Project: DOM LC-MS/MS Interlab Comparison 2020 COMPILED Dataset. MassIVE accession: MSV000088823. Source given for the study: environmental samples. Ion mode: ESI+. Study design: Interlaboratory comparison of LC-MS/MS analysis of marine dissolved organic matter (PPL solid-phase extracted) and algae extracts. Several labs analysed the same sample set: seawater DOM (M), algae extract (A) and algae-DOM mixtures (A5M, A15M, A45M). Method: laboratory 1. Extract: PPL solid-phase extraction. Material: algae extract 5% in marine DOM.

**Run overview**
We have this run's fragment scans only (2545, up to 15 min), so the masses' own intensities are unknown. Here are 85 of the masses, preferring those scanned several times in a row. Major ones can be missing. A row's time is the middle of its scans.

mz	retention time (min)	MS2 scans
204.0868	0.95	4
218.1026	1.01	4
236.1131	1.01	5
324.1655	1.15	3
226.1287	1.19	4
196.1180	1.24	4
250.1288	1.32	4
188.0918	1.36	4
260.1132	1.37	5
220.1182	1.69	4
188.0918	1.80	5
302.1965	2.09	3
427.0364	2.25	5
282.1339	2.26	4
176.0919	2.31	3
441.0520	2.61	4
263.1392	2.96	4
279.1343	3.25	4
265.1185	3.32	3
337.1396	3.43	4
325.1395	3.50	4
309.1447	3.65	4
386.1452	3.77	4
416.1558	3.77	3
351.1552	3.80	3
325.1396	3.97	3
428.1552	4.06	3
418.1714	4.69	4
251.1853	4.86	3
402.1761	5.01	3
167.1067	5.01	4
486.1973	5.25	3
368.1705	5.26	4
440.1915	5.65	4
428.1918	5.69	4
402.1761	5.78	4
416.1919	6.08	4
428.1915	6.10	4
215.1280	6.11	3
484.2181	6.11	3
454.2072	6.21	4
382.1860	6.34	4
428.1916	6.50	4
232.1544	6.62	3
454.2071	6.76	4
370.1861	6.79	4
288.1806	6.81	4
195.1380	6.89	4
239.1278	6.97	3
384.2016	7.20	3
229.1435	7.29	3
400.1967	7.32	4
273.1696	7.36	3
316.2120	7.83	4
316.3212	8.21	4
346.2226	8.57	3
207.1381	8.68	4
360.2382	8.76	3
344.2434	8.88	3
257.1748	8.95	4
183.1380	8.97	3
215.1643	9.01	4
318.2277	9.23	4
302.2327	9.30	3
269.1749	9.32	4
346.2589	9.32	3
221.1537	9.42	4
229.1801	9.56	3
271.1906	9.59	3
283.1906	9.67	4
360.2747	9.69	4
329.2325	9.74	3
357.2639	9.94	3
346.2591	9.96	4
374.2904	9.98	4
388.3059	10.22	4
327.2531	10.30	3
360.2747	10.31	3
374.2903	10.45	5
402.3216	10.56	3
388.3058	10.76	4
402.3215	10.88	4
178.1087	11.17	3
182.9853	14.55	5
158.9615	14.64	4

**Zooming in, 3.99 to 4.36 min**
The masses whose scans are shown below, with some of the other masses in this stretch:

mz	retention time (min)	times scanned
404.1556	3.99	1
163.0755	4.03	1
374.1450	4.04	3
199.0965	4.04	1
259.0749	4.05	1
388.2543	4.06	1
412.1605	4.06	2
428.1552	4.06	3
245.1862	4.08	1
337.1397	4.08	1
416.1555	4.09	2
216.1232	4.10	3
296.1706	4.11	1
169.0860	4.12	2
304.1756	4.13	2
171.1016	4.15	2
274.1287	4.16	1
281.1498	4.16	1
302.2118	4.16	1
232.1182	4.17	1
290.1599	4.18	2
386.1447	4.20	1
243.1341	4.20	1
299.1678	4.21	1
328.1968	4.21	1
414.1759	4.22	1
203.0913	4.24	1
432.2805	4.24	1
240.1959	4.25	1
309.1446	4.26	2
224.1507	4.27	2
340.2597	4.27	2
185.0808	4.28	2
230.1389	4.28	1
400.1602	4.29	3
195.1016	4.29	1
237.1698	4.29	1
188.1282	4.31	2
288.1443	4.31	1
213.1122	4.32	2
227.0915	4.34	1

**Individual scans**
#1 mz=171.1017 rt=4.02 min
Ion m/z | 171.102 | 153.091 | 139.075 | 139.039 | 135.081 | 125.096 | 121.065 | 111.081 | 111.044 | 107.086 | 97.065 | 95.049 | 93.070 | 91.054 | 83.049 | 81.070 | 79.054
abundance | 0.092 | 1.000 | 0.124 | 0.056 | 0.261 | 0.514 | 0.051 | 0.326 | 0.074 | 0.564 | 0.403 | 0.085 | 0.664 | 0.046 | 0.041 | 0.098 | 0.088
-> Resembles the [M+H]+ spectrum of Terrein (CC=CC1=CC(=O)C(O)C1O, m/z 155.0703); the precursor differs by +CH4. 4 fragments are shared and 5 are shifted. Likely C9H14O3, observed as [M+H]+. The formula is firmer than the structure.
Annotated peaks: 79.054 C6H7+; 81.070 C6H9+; 91.054 C7H7+; 93.070 C7H9+; 95.049 C6H7O+; 107.086 C8H11+; 111.044 C6H7O2+; 111.081 C7H11O+; 125.096 C8H13O+; 135.081 C9H11O+; 153.091 C9H13O2+; 171.102 C9H15O3+ precursor

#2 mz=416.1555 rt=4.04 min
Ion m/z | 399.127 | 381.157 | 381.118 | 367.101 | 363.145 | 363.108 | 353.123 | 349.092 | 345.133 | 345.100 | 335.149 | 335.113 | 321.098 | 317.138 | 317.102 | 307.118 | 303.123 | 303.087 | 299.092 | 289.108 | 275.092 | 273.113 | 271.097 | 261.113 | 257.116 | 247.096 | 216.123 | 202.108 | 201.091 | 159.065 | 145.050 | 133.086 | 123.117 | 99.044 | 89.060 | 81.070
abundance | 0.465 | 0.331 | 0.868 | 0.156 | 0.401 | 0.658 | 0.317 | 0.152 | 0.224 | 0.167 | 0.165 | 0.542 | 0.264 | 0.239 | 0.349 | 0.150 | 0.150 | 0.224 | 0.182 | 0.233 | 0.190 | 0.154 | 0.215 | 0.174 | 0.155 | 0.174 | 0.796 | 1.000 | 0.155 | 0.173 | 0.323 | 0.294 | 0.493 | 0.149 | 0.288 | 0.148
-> Composition C18H26NO10+; not identified further.
Annotated peaks: 81.070 C6H9+; 89.060 C4H9O2+; 99.044 C5H7O2+; 123.117 C9H15+; 133.086 C6H13O3+; 145.050 C6H9O4+; 159.065 C7H11O4+; 201.091 C13H13O2+; 202.108 C9H16NO4+; 216.123 C10H18NO4+; 247.096 C14H15O4+; 261.113 C15H17O4+; 271.097 C16H15O4+; 273.113 C16H17O4+; 275.092 C15H15O5+; 289.108 C16H17O5+; 299.092 C17H15O5+; 303.087 C16H15O6+; 303.123 C17H19O5+; 307.118 C16H19O6+; 317.102 C17H17O6+; 321.098 C16H17O7+; 335.113 C17H19O7+; 349.092 C17H17O8+; 353.123 C17H21O8+; 363.108 C18H19O8+; 381.118 C18H21O9+

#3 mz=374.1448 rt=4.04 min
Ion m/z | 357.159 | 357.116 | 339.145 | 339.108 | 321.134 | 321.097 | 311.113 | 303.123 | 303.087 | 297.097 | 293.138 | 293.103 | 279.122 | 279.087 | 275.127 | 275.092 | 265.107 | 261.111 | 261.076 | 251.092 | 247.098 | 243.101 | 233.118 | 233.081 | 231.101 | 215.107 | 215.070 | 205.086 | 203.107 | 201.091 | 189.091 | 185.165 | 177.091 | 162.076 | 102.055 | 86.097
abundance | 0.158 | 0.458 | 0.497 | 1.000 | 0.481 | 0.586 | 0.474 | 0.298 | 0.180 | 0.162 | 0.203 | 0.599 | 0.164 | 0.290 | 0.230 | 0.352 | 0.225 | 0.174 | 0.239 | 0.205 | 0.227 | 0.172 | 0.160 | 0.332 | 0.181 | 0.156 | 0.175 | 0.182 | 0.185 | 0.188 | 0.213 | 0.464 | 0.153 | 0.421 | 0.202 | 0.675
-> Composition C16H24NO9+; not identified further.
Annotated peaks: 162.076 C6H12NO4+; 177.091 C11H13O2+; 189.091 C12H13O2+; 201.091 C13H13O2+; 203.107 C13H15O2+; 205.086 C12H13O3+; 215.070 C13H11O3+; 215.107 C14H15O2+; 231.101 C14H15O3+; 233.081 C13H13O4+; 233.118 C14H17O3+; 243.101 C15H15O3+; 247.098 C14H15O4+; 251.092 C13H15O5+; 261.076 C14H13O5+; 265.107 C14H17O5+; 275.092 C15H15O5+; 279.087 C14H15O6+; 293.103 C15H17O6+; 297.097 C14H17O7+; 303.087 C16H15O6+; 311.113 C15H19O7+; 321.097 C16H17O7+; 339.108 C16H19O8+

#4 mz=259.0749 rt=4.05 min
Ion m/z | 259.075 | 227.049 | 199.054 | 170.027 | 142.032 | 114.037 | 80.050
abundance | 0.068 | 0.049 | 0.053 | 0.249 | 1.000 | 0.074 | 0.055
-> C10H15N2O4S+; most likely C10H14N2O4S as [M+H]+. No structure assigned. Class: Carboxylic acids and derivatives.
Annotated peaks: 80.050 C5H6N+; 114.037 C5H8NS+; 142.032 C6H8NOS+; 170.027 C7H8NO2S+; 199.054 C8H11N2O2S+; 227.049 C9H11N2O3S+; 259.075 C10H15N2O4S+ precursor

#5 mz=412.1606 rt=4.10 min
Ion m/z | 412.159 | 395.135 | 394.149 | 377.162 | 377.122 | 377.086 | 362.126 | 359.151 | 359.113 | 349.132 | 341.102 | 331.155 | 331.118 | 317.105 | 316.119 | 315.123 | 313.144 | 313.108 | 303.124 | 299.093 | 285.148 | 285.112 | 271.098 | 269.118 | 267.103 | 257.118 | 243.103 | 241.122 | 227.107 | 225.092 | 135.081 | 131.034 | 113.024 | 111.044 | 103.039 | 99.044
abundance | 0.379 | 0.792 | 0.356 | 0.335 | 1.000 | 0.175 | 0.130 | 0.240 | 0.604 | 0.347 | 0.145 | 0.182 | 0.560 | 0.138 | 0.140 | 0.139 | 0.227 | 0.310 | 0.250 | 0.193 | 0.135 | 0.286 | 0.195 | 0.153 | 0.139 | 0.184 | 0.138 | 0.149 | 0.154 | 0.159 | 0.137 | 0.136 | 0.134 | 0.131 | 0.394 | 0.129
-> Composition C19H26NO9+; not identified further.
Annotated peaks: 99.044 C5H7O2+; 103.039 C4H7O3+; 111.044 C6H7O2+; 113.024 C5H5O3+; 131.034 C5H7O4+; 135.081 C9H11O+; 225.092 C15H13O2+; 227.107 C15H15O2+; 241.122 C16H17O2+; 243.103 C15H15O3+; 257.118 C16H17O3+; 267.103 C17H15O3+; 269.118 C17H17O3+; 271.098 C16H15O4+; 285.112 C17H17O4+; 285.148 C18H21O3+; 299.093 C17H15O5+; 303.124 C17H19O5+; 313.108 C18H17O5+; 315.123 C18H19O5+; 316.119 C17H18NO5+; 331.118 C18H19O6+; 341.102 C19H17O6+; 359.113 C19H19O7+; 394.149 C19H24NO8+; 395.135 C19H23O9+; 412.159 C19H26NO9+ precursor

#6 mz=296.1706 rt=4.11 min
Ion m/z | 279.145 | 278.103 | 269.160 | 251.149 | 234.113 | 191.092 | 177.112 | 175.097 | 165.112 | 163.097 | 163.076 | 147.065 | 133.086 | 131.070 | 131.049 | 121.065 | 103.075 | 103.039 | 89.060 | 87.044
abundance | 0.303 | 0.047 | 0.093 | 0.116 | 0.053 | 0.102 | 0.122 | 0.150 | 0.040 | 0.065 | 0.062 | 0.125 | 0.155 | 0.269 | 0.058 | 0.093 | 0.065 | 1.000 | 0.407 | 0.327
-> Tentatively 1,4,7,10,13,16-hexaoxacyclooctadecan-2-one, O=C1COCCOCCOCCOCCOCCO1 (C12H22O7, [M+NH4]+).
Annotated peaks: 87.044 C4H7O2+; 89.060 C4H9O2+; 103.039 C4H7O3+; 103.075 C5H11O2+; 121.065 C8H9O+; 131.049 C9H7O+; 131.070 C6H11O3+; 133.086 C6H13O3+; 147.065 C6H11O4+; 163.076 C10H11O2+; 163.097 C7H15O4+; 165.112 C7H17O4+; 175.097 C8H15O4+; 177.112 C8H17O4+; 191.092 C8H15O5+; 251.149 C11H23O6+; 269.160 C11H25O7+; 279.145 C12H23O7+
Structure candidates for C12H22O7 [M+NH4]+, most likely first: 1,4,7,10,13,16-hexaoxacyclooctadecan-2-one, O=C1COCCOCCOCCOCCOCCO1 65%; not listed 35%

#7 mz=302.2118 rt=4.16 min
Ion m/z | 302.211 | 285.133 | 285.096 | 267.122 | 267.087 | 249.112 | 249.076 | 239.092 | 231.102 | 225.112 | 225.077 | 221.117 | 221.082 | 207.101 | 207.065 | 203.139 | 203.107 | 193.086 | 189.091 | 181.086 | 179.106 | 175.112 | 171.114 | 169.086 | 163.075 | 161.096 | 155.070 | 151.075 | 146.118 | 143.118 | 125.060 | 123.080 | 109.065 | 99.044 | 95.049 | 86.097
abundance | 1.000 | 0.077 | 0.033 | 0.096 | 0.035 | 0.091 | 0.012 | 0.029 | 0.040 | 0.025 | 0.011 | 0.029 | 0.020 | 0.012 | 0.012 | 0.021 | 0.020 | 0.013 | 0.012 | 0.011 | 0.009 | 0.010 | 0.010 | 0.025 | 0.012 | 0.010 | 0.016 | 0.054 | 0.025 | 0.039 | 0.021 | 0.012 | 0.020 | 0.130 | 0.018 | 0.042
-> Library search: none. No formula scored well. By mass alone: 151.075 C9H11O2+, 146.118 C7H16NO2+, 125.060 C7H9O2+, 123.080 C8H11O+, 109.065 C7H9O+, 99.044 C5H7O2+, 95.049 C6H7O+, 86.097 C5H12N+. Often a marker: 86.097 (leucine or isoleucine immonium); isomers are possible.

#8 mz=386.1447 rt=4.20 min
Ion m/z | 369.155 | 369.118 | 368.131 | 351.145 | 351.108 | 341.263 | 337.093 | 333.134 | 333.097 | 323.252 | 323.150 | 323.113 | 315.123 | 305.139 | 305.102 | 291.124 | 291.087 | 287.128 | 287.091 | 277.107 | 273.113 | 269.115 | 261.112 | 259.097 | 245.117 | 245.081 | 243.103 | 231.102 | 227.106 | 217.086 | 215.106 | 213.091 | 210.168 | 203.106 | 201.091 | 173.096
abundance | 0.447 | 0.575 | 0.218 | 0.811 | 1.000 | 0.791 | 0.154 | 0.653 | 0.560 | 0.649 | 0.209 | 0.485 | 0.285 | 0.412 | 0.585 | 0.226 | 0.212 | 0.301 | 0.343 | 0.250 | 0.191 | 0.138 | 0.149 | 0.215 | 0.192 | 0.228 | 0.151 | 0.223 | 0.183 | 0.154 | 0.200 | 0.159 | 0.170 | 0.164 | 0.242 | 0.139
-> C17H24NO9+; most likely C17H20O9 as [M+NH4]+. No structure assigned.
Annotated peaks: 173.096 C12H13O+; 201.091 C13H13O2+; 203.106 C13H15O2+; 213.091 C14H13O2+; 215.106 C14H15O2+; 217.086 C13H13O3+; 227.106 C15H15O2+; 231.102 C14H15O3+; 243.103 C15H15O3+; 245.081 C14H13O4+; 245.117 C15H17O3+; 259.097 C15H15O4+; 261.112 C15H17O4+; 273.113 C16H17O4+; 277.107 C15H17O5+; 287.091 C16H15O5+; 291.087 C15H15O6+; 291.124 C16H19O5+; 305.102 C16H17O6+; 323.113 C16H19O7+; 333.097 C17H17O7+; 337.093 C16H17O8+; 351.108 C17H19O8+; 369.118 C17H21O9+

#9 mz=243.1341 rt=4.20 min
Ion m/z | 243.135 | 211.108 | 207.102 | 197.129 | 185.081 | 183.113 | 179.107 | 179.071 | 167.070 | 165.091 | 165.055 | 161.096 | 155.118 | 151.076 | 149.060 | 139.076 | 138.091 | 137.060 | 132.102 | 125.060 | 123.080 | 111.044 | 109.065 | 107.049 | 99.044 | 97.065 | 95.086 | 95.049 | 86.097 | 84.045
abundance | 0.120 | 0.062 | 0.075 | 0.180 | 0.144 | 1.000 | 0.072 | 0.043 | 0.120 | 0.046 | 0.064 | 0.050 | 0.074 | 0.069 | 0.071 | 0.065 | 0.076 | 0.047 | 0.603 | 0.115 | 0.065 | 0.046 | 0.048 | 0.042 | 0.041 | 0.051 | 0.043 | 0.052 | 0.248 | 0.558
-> Composition C11H19N2O4+; not identified further. Class: Carboxylic acids and derivatives.
Annotated peaks: 84.045 C4H6NO+; 86.097 C5H12N+; 95.049 C6H7O+; 95.086 C7H11+; 97.065 C6H9O+; 99.044 C5H7O2+; 107.049 C7H7O+; 109.065 C7H9O+; 111.044 C6H7O2+; 123.080 C8H11O+; 125.060 C7H9O2+; 132.102 C6H14NO2+; 137.060 C8H9O2+; 138.091 C8H12NO+; 139.076 C8H11O2+; 149.060 C9H9O2+; 151.076 C9H11O2+; 155.118 C8H15N2O+; 165.055 C9H9O3+; 165.091 C10H13O2+; 167.070 C9H11O3+; 179.071 C10H11O3+; 183.113 C9H15N2O2+; 185.081 C9H13O4+; 197.129 C10H17N2O2+; 211.108 C10H15N2O3+; 243.135 C11H19N2O4+ precursor

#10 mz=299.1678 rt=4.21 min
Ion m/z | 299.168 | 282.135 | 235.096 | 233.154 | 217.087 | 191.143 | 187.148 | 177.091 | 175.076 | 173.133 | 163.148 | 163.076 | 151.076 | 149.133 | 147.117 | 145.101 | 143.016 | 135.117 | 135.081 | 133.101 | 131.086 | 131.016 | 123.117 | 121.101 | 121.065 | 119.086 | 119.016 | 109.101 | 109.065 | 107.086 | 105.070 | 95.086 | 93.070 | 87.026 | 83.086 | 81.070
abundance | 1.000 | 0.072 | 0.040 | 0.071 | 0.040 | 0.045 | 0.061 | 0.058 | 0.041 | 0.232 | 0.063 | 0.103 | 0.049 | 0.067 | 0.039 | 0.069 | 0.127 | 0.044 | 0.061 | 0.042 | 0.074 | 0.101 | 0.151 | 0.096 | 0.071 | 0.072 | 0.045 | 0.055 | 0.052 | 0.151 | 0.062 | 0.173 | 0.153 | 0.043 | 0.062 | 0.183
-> Ion formula probably C16H27O3S+. A better scan would help confirm this.
Annotated peaks: 81.070 C6H9+; 83.086 C6H11+; 87.026 C4H7S+; 93.070 C7H9+; 95.086 C7H11+; 105.070 C8H9+; 107.086 C8H11+; 109.065 C7H9O+; 109.101 C8H13+; 119.016 C4H7O2S+; 119.086 C9H11+; 121.065 C8H9O+; 121.101 C9H13+; 123.117 C9H15+; 131.016 C5H7O2S+; 131.086 C10H11+; 133.101 C10H13+; 135.081 C9H11O+; 135.117 C10H15+; 143.016 C6H7O2S+; 145.101 C11H13+; 147.117 C11H15+; 149.133 C11H17+; 151.076 C9H11O2+; 163.076 C10H11O2+; 163.148 C12H19+; 173.133 C13H17+; 177.091 C11H13O2+; 187.148 C14H19+; 191.143 C13H19O+; 233.154 C15H21O2+; 299.168 C16H27O3S+ precursor

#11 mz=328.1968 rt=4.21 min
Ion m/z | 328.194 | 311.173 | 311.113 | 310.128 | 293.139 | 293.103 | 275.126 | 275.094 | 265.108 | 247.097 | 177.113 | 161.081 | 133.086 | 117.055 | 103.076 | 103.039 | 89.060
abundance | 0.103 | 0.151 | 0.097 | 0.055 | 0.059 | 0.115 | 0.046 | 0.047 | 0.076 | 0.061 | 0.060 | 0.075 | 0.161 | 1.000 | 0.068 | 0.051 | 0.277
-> [M+NH4]+ of C13H26O8; a weak lead is COC(=O)COCCOCCOCCOCCOCCO or something close to it.
Annotated peaks: 89.060 C4H9O2+; 103.039 C4H7O3+; 103.076 C5H11O2+; 117.055 C5H9O3+; 133.086 C6H13O3+; 161.081 C7H13O4+; 177.113 C8H17O4+; 328.194 C13H30NO8+ precursor
Structure candidates for C13H26O8 [M+NH4]+, most likely first: COC(=O)COCCOCCOCCOCCOCCO 24%; not listed 76%

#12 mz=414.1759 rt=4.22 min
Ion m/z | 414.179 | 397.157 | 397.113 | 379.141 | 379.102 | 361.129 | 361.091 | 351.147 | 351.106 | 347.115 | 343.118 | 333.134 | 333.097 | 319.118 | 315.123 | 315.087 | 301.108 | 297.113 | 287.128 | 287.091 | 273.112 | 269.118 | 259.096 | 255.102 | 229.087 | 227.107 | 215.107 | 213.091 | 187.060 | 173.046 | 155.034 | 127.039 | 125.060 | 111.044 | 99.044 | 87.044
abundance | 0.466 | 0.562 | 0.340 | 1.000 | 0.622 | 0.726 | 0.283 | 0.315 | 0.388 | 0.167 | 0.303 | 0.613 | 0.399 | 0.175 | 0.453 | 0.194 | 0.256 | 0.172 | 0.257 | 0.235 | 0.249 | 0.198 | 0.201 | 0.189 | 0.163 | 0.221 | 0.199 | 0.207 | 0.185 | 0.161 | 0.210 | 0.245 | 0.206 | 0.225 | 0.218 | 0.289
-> C19H28NO9+; most likely C19H24O9 as [M+NH4]+. No structure assigned.
Annotated peaks: 87.044 C4H7O2+; 99.044 C5H7O2+; 111.044 C6H7O2+; 125.060 C7H9O2+; 127.039 C6H7O3+; 155.034 C7H7O4+; 187.060 C8H11O5+; 213.091 C14H13O2+; 215.107 C14H15O2+; 227.107 C15H15O2+; 255.102 C16H15O3+; 269.118 C17H17O3+; 273.112 C16H17O4+; 287.091 C16H15O5+; 287.128 C17H19O4+; 297.113 C18H17O4+; 301.108 C17H17O5+; 315.087 C17H15O6+; 315.123 C18H19O5+; 319.118 C17H19O6+; 333.097 C17H17O7+; 333.134 C18H21O6+; 343.118 C19H19O6+; 361.129 C19H21O7+; 414.179 C19H28NO9+ precursor

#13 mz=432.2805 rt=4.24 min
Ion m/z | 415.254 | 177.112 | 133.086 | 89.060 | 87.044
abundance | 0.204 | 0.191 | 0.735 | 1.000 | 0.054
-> Likely Nonaethylene glycol, OCCOCCOCCOCCOCCOCCOCCOCCOCCO (C18H38O10, [M+NH4]+). Class: Organooxygen compounds.
Annotated peaks: 87.044 C4H7O2+; 89.060 C4H9O2+ (*CCOCCO); 133.086 C6H13O3+ (*CCOCCOCCO); 177.112 C8H17O4+ (*CCOCCOCCOCCO); 415.254 C18H39O10+
Structure candidates for C18H38O10 [M+NH4]+, most likely first: Nonaethylene glycol, OCCOCCOCCOCCOCCOCCOCCOCCOCCO 88%; not listed 12%

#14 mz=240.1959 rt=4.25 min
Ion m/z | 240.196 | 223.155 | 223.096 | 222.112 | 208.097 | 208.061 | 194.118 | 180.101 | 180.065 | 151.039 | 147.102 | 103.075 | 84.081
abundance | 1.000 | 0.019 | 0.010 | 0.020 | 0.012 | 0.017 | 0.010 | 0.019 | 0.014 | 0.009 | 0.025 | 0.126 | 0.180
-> Ion formula probably C14H26NO2+.
Annotated peaks: 84.081 C5H10N+; 103.075 C5H11O2+; 240.196 C14H26NO2+ precursor
Structure candidates for C14H25NO2 [M+H]+, most likely first: methyl 2-cyclohexyl-2-piperidin-2-ylacetate, COC(=O)C(C1CCCCC1)C1CCCCN1 18%; not listed 82%

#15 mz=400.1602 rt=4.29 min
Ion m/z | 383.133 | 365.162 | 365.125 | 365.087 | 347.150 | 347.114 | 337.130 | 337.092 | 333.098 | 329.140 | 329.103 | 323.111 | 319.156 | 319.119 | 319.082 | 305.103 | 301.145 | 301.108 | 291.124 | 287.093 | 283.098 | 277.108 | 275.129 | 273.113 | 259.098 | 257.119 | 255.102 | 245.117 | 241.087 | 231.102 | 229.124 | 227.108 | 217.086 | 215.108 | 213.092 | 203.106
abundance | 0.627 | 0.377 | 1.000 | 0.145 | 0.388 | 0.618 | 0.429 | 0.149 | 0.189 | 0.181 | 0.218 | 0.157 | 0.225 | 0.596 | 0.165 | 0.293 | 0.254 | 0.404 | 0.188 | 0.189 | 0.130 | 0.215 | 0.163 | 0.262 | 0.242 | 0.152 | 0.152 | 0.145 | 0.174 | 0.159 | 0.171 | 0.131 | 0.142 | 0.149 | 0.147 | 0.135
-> C18H26NO9+; most likely C18H22O9 as [M+NH4]+. No structure assigned.
Annotated peaks: 203.106 C13H15O2+; 213.092 C14H13O2+; 215.108 C14H15O2+; 217.086 C13H13O3+; 227.108 C15H15O2+; 229.124 C15H17O2+; 231.102 C14H15O3+; 241.087 C15H13O3+; 245.117 C15H17O3+; 255.102 C16H15O3+; 273.113 C16H17O4+; 275.129 C16H19O4+; 277.108 C15H17O5+; 291.124 C16H19O5+; 305.103 C16H17O6+; 319.082 C16H15O7+; 319.119 C17H19O6+; 329.103 C18H17O6+; 337.092 C16H17O8+; 347.114 C18H19O7+; 383.133 C18H23O9+

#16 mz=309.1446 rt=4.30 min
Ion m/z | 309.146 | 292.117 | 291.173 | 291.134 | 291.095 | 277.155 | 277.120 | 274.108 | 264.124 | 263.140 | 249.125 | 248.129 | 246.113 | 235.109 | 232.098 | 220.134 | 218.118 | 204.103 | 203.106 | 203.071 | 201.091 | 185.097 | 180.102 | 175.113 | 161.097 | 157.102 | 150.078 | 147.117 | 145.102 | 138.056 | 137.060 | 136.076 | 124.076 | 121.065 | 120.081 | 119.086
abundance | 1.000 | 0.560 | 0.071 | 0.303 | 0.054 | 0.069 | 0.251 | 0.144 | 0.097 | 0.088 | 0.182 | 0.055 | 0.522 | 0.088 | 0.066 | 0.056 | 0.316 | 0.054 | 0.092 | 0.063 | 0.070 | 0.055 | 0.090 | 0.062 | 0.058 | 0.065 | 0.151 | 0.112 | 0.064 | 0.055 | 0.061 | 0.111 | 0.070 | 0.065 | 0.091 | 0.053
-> Composition C15H21N2O5+; not identified further.
Annotated peaks: 119.086 C9H11+; 120.081 C8H10N+; 121.065 C8H9O+; 124.076 C7H10NO+; 136.076 C8H10NO+; 137.060 C8H9O2+; 138.056 C7H8NO2+; 145.102 C11H13+; 147.117 C11H15+; 150.078 C8H10N2O+•; 157.102 C12H13+; 161.097 C11H13O+; 175.113 C12H15O+; 180.102 C10H14NO2+; 185.097 C13H13O+; 201.091 C13H13O2+; 203.071 C12H11O3+; 218.118 C13H16NO2+; 220.134 C13H18NO2+; 232.098 C13H14NO3+; 235.109 C12H15N2O3+; 246.113 C14H16NO3+; 248.129 C14H18NO3+; 263.140 C14H19N2O3+; 264.124 C14H18NO4+; 274.108 C15H16NO4+; 291.134 C15H19N2O4+; 309.146 C15H21N2O5+ precursor

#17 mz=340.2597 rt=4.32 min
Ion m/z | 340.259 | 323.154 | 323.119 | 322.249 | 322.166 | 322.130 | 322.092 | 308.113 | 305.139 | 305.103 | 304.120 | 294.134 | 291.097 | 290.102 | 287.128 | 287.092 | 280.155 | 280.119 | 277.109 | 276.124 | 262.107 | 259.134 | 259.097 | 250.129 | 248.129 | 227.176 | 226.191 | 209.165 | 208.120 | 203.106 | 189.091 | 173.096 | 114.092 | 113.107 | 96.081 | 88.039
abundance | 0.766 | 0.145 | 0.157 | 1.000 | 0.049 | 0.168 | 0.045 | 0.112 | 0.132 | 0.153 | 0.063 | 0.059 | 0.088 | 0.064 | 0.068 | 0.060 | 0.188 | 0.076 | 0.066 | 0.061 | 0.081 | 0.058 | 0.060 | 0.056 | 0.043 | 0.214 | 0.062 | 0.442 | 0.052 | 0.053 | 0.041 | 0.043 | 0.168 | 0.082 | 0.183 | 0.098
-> Tentatively O=C1CCCCCNC(=O)CCCCCNC(=O)CCCCCN1 (C18H33N3O3, [M+H]+). Class: Lactams.
Annotated peaks: 88.039 C3H6NO2+; 96.081 C6H10N+; 113.107 C6H13N2+; 114.092 C6H12NO+; 173.096 C12H13O+; 209.165 C12H21N2O+; 226.191 C12H24N3O+; 227.176 C12H23N2O2+; 322.249 C18H32N3O2+; 340.259 C18H34N3O3+ precursor
Structure candidates, most likely first: O=C1CCCCCNC(=O)CCCCCNC(=O)CCCCCN1 as [M+H]+ 65%; 6-[6-(6-aminohexanoylamino)hexanoylamino]hexanoic acid, NCCCCCC(=O)NCCCCCC(=O)NCCCCCC(=O)O as [M+H-H2O]+ 3%; not listed 32%

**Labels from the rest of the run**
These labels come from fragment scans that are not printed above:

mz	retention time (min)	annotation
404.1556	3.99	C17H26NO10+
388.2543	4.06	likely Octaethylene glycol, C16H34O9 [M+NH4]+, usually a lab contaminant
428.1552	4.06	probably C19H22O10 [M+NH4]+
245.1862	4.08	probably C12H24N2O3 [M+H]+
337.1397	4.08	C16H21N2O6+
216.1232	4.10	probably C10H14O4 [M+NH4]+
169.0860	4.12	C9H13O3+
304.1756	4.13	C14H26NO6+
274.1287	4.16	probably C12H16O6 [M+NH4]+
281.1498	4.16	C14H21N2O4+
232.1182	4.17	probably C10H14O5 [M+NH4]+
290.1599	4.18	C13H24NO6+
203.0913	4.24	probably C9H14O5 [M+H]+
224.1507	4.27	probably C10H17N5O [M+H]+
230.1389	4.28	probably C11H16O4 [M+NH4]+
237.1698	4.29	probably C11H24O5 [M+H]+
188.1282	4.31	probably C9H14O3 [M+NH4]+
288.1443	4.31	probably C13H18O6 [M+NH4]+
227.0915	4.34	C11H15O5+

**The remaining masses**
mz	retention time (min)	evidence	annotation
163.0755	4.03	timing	probably [M+H-2H2O]+ of the molecule that gives 216.1232 (C10H14O4)
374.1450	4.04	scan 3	C16H24NO9+
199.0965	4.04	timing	probably [M+H]+ of the molecule that gives 216.1232 (C10H14O4)
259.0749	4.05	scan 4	probably C10H14N2O4S [M+H]+
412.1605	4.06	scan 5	C19H26NO9+
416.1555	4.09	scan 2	C18H26NO10+
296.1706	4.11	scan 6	tentatively 1,4,7,10,13,16-hexaoxacyclooctadecan-2-one, C12H22O7 [M+NH4]+, usually a lab contaminant
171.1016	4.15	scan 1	probably C9H14O3 [M+H]+
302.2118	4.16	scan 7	unassigned
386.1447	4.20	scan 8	probably C17H20O9 [M+NH4]+
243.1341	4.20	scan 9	C11H19N2O4+
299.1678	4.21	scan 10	tentatively C16H27O3S+
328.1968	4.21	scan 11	tentatively COC(=O)COCCOCCOCCOCCOCCO or an isomer, C13H26O8 [M+NH4]+, usually a lab contaminant
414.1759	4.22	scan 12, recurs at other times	probably C19H24O9 [M+NH4]+ (perhaps background, or a peak's tail)
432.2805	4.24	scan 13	likely Nonaethylene glycol, C18H38O10 [M+NH4]+, usually a lab contaminant
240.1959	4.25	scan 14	tentatively C14H26NO2+
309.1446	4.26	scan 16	C15H21N2O5+
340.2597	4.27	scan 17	tentatively O=C1CCCCCNC(=O)CCCCCNC(=O)CCCCCN1, C18H33N3O3 [M+H]+, usually a lab contaminant
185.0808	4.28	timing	probably [M+H-H2O]+ of the molecule that gives 203.0913 (C9H14O5)
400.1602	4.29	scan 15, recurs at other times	probably C18H22O9 [M+NH4]+ (perhaps background, or a peak's tail)
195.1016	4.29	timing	probably [M+H-H2O]+ of the molecule that gives 230.1389 (C11H16O4)
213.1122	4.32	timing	probably [M+H]+ of the molecule that gives 230.1389 (C11H16O4)

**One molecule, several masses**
- At 4.10 min, 3 masses probably come from one molecule, C10H14O4: 216.1232 [M+NH4]+, 199.0965 [M+H]+ and 163.0755 [M+H-2H2O]+.
- At 4.24 min, 2 masses probably come from one molecule, C9H14O5: 203.0913 [M+H]+ and 185.0808 [M+H-H2O]+.
- At 4.28 min, 3 masses probably come from one molecule, C11H16O4: 230.1389 [M+NH4]+, 213.1122 [M+H]+ and 195.1016 [M+H-H2O]+.